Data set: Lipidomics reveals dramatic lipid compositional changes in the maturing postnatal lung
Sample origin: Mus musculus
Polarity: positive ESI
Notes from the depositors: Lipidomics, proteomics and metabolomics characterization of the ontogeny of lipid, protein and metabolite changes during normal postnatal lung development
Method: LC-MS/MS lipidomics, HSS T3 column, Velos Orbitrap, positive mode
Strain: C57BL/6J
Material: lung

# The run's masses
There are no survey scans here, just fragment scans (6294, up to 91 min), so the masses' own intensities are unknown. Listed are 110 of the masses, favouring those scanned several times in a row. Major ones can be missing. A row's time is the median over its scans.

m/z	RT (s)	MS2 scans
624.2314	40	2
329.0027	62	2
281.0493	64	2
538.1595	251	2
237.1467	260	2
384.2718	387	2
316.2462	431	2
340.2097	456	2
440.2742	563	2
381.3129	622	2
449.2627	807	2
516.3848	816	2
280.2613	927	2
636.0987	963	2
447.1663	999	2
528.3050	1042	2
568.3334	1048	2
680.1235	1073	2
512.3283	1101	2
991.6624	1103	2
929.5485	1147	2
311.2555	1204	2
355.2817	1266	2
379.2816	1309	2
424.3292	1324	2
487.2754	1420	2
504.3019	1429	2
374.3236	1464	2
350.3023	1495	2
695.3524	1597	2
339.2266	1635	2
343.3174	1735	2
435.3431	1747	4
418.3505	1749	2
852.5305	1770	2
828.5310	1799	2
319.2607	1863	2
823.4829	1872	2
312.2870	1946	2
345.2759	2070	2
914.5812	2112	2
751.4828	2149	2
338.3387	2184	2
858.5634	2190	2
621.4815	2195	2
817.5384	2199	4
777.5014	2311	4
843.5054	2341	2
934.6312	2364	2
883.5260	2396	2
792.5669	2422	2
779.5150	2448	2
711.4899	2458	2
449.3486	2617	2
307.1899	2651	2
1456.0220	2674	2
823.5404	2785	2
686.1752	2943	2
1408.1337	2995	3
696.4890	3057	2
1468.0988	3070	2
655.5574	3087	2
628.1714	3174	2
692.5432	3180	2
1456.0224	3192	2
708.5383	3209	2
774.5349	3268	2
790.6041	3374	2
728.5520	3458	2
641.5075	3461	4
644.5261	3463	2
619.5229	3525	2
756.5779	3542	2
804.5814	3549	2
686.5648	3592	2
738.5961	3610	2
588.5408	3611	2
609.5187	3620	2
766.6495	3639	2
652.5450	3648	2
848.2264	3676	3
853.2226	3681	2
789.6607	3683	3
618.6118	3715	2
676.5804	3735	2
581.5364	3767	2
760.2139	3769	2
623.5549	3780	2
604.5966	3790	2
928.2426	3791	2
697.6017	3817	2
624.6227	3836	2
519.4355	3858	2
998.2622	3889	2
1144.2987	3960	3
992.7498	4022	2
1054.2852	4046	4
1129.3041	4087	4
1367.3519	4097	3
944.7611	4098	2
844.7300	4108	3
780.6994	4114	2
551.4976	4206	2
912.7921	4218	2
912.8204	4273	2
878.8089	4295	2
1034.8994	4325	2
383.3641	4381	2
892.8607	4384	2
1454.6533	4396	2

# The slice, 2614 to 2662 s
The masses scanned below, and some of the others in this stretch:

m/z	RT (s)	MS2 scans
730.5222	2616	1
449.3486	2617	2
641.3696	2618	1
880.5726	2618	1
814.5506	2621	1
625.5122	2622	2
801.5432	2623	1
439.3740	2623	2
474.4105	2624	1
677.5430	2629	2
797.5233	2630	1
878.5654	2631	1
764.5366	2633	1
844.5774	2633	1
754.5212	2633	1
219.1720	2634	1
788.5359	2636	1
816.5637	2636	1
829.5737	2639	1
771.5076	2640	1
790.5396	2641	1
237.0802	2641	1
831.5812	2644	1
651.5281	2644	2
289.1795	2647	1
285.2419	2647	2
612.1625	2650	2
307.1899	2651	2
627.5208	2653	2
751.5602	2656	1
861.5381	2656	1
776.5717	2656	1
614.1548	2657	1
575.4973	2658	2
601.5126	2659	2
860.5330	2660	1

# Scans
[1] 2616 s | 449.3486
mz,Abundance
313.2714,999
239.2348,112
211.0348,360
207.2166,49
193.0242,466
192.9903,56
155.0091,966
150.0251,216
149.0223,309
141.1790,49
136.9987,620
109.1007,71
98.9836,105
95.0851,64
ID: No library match. No formula scored well. Small ions: 109.1007 C8H13+, 95.0851 C7H11+.

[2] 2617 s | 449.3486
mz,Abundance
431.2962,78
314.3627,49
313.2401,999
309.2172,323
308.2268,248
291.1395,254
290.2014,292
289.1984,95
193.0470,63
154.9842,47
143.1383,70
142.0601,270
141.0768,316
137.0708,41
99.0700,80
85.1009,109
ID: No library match. No formula scored well. Small ions: 142.0601 C5H8N3O2+, 85.1009 C6H13+.

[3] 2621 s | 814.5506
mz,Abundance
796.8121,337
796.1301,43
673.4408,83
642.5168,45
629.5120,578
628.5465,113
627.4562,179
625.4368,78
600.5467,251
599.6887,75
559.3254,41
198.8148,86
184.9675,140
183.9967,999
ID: Best ion formula, uncertain: C42H82NNaO10P+. (p = 0.56).
Assigned peaks:
  673.4408 C36H66O9P+
  629.5120 C40H69O5+
  628.5465 C37H74NO6+
  600.5467 C36H75NO3P+
  184.9675 C4H2NaO7+
  183.9967 CH8NNaO6P+

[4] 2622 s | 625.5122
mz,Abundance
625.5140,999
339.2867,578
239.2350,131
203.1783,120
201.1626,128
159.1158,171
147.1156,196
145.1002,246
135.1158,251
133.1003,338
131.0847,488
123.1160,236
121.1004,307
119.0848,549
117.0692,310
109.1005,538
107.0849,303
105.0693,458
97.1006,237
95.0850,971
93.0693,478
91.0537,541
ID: Ion formula C41H69O4+; adduct and structure open. (p = 0.98). Likely class: Glycerolipids.
Assigned peaks:
  625.5140 precursor
  339.2867 C21H39O3+
  239.2350 C16H31O+
  203.1783 C15H23+
  201.1626 C15H21+
  159.1158 C12H15+
  147.1156 C11H15+
  145.1002 C11H13+
  135.1158 C10H15+
  133.1003 C10H13+
  131.0847 C10H11+
  123.1160 C9H15+
  121.1004 C9H13+
  119.0848 C9H11+
  117.0692 C9H9+
  109.1005 C8H13+
  107.0849 C8H11+
  105.0693 C8H9+
  97.1006 C7H13+
  95.0850 C7H11+
  93.0693 C7H9+
  91.0537 C7H7+

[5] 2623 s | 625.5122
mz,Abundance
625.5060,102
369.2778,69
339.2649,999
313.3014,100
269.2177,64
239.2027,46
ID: Likely formula C41H70O5 ([M+H-H2O]+, ion C41H69O4+). (p = 0.92). Likely class: Glycerolipids. A better scan would help confirm this.
Assigned peaks:
  369.2778 C25H37O2+
  339.2649 C24H35O+

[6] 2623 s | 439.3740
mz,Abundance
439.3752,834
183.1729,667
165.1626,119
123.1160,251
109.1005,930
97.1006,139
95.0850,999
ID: Best ion formula, uncertain: C27H51O4+. (p = 0.80). Likely class: Glycerolipids.
Assigned peaks:
  439.3752 precursor
  183.1729 C12H23O+
  165.1626 C12H21+
  123.1160 C9H15+
  109.1005 C8H13+
  97.1006 C7H13+
  95.0850 C7H11+

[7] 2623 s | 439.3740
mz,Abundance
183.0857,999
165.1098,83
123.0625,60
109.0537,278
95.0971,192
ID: Best ion formula, uncertain: C27H51O4+. A better scan would help confirm this. Some main peaks are unassigned, so the spectrum may be mixed.

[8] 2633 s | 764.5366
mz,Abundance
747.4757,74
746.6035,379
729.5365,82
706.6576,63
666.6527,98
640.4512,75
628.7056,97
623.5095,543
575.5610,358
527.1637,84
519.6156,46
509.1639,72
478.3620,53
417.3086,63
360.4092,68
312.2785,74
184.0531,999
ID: Best ion formula, uncertain: C40H79NO10P+.

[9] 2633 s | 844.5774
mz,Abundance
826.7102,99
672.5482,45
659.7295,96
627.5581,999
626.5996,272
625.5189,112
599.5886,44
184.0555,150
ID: Best ion formula, uncertain: C49H83NO8P+.
Assigned peaks:
  625.5189 C44H67NO+•

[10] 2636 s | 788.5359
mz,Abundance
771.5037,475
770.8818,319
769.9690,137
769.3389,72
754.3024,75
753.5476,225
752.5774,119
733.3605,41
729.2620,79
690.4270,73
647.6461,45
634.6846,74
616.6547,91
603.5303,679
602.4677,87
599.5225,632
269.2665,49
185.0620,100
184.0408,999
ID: phosphatidylserine; PS 36:2; C42H78NO10P; [M+H]+. Sum composition; the individual chains are not resolved.
Assigned peaks:
  690.4270 C35H65NO10P+ loss of C7H14
  603.5303 C39H71O4+
  599.5225 C36H71O6+

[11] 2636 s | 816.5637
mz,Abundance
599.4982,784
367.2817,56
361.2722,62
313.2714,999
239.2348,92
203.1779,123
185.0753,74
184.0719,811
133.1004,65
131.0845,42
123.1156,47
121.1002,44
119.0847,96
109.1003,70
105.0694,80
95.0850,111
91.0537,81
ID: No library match. No formula scored well. Small ions: 133.1004 C10H13+, 119.0847 C9H11+, 109.1003 C8H13+, 105.0694 C8H9+, 95.0850 C7H11+, 91.0537 C7H7+.

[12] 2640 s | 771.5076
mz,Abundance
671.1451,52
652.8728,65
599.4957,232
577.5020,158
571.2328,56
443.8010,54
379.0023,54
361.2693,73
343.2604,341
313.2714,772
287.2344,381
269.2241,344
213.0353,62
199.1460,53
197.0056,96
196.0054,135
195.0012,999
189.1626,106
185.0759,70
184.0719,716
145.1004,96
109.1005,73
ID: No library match. No formula scored well. Small ions: 145.1004 C11H13+, 109.1005 C8H13+.

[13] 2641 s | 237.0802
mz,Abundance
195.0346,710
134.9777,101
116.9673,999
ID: Likely inorganic or metal-containing ion. (p = 0.93)

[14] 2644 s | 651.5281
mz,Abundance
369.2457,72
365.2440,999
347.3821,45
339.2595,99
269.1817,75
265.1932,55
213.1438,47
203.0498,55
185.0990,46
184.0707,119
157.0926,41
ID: Likely formula C43H72O5 ([M+H-H2O]+, ion C43H71O4+). (p = 0.88). Likely class: Glycerolipids. A better scan would help confirm this.
Assigned peaks:
  365.2440 C25H33O2+
  265.1932 C20H25+

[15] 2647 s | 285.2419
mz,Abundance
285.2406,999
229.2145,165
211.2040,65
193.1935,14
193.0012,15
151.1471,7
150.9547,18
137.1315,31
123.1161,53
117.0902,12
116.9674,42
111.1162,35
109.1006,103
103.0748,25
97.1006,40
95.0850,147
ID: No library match. No formula scored well. Small ions: 137.1315 C10H17+, 123.1161 C9H15+, 117.0902 C6H13O2+, 111.1162 C8H15+, 109.1006 C8H13+, 103.0748 C5H11O2+, 97.1006 C7H13+, 95.0850 C7H11+.

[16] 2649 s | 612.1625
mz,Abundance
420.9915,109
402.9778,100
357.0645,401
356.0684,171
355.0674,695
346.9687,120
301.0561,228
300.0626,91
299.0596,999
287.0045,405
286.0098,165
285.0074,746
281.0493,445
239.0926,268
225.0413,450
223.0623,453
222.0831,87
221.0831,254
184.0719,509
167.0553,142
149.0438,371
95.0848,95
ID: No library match. No formula scored well. Small ions: 167.0553 C6H7N4O2+, 95.0848 C7H11+.

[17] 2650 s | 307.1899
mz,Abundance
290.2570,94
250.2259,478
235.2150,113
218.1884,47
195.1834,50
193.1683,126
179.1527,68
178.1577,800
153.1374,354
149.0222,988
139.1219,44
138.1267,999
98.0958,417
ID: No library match. No formula scored well. Small ions: 153.1374 C9H17N2+, 138.1267 C9H16N+, 98.0958 C6H12N+.

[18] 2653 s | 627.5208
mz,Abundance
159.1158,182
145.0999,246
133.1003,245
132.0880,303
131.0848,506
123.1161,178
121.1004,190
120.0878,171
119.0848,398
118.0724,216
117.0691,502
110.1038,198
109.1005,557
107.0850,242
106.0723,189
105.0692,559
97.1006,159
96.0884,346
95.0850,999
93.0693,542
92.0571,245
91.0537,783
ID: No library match. No formula scored well. Small ions: 159.1158 C12H15+, 145.0999 C11H13+, 133.1003 C10H13+, 131.0848 C10H11+, 123.1161 C9H15+, 121.1004 C9H13+, 119.0848 C9H11+, 117.0691 C9H9+, 109.1005 C8H13+, 107.0850 C8H11+, 105.0692 C8H9+, 97.1006 C7H13+, 95.0850 C7H11+, 93.0693 C7H9+, 91.0537 C7H7+. Possible markers: 91.0537 (benzyl or tropylium).

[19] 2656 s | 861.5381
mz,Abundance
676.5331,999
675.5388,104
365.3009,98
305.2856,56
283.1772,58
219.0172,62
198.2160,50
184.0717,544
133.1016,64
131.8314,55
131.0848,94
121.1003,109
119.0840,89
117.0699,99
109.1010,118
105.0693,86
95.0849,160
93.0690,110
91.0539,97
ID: Ion formula C48H79NO10P+; adduct and structure open. (p = 0.94) Likely class: Glycerophospholipids. The selected precursor is its M+1 isotope peak.

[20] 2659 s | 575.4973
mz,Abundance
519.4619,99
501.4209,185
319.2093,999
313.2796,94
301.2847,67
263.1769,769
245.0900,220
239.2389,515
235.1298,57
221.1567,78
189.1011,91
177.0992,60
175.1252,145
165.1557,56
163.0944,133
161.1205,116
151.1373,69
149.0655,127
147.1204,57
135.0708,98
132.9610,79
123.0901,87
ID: Ion formula C37H67O4+; adduct and structure open. A better scan would help confirm this.

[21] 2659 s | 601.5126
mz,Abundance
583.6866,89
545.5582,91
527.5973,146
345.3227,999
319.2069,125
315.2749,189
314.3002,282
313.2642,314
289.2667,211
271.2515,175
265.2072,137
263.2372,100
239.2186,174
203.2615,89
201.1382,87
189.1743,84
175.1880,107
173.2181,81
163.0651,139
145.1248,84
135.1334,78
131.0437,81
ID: Ion formula C39H69O4+; adduct and structure open. A better scan would help confirm this. Some main peaks are unassigned, so the spectrum may be mixed.

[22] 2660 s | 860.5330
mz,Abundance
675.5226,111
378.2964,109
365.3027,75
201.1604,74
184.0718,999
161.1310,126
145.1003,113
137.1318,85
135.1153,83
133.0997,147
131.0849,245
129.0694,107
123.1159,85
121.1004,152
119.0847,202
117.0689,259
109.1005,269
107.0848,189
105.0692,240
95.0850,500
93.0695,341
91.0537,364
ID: Likely formula C48H78NO10P ([M+H]+, ion C48H79NO10P+). (p = 0.96). Likely class: Glycerophospholipids.
Assigned peaks:
  378.2964 C23H40NO3+
  365.3027 C23H41O3+
  184.0718 C5H15NO4P+
  161.1310 C12H17+
  145.1003 C11H13+
  137.1318 C10H17+
  135.1153 C10H15+
  133.0997 C10H13+
  131.0849 C10H11+
  129.0694 C10H9+
  123.1159 C9H15+
  121.1004 C9H13+
  119.0847 C9H11+
  117.0689 C9H9+
  109.1005 C8H13+
  107.0848 C8H11+
  105.0692 C8H9+
  95.0850 C7H11+
  93.0695 C7H9+
  91.0537 C7H7+

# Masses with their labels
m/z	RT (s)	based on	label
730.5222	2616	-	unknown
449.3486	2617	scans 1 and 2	unknown
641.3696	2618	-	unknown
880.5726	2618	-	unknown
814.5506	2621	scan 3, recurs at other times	tentatively C42H82NNaO10P+ (perhaps background, or a peak's tail)
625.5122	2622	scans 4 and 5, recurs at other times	probably C41H70O5 [M+H-H2O]+ (perhaps background, or a peak's tail)
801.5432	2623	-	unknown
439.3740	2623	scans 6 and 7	tentatively C27H51O4+
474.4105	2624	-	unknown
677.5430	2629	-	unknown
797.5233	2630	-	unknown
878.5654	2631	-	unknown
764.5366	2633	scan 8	tentatively C40H79NO10P+
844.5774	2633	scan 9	tentatively C49H83NO8P+
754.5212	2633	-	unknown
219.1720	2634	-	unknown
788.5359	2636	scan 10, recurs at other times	PS 36:2, C42H78NO10P [M+H]+ (perhaps background, or a peak's tail)
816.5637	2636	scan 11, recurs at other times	unknown (perhaps background, or a peak's tail)
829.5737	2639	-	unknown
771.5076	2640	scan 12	unknown
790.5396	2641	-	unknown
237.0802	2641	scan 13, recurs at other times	probably an inorganic or metal-containing ion (perhaps background, or a peak's tail)
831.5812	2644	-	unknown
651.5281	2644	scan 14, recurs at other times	probably C43H72O5 [M+H-H2O]+ (perhaps background, or a peak's tail)
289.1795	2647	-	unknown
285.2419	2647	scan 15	unknown
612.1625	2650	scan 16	unknown
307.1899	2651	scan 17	unknown
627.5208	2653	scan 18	unknown
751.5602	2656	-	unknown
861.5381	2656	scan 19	perhaps an isotope peak of C48H79NO10P+
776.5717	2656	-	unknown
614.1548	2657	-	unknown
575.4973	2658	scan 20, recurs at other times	probably C37H67O4+ (perhaps background, or a peak's tail)
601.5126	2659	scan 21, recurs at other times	probably C39H69O4+ (the spectrum may be mixed) (perhaps background, or a peak's tail)
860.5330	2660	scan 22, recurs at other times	probably C48H78NO10P [M+H]+ (perhaps background, or a peak's tail)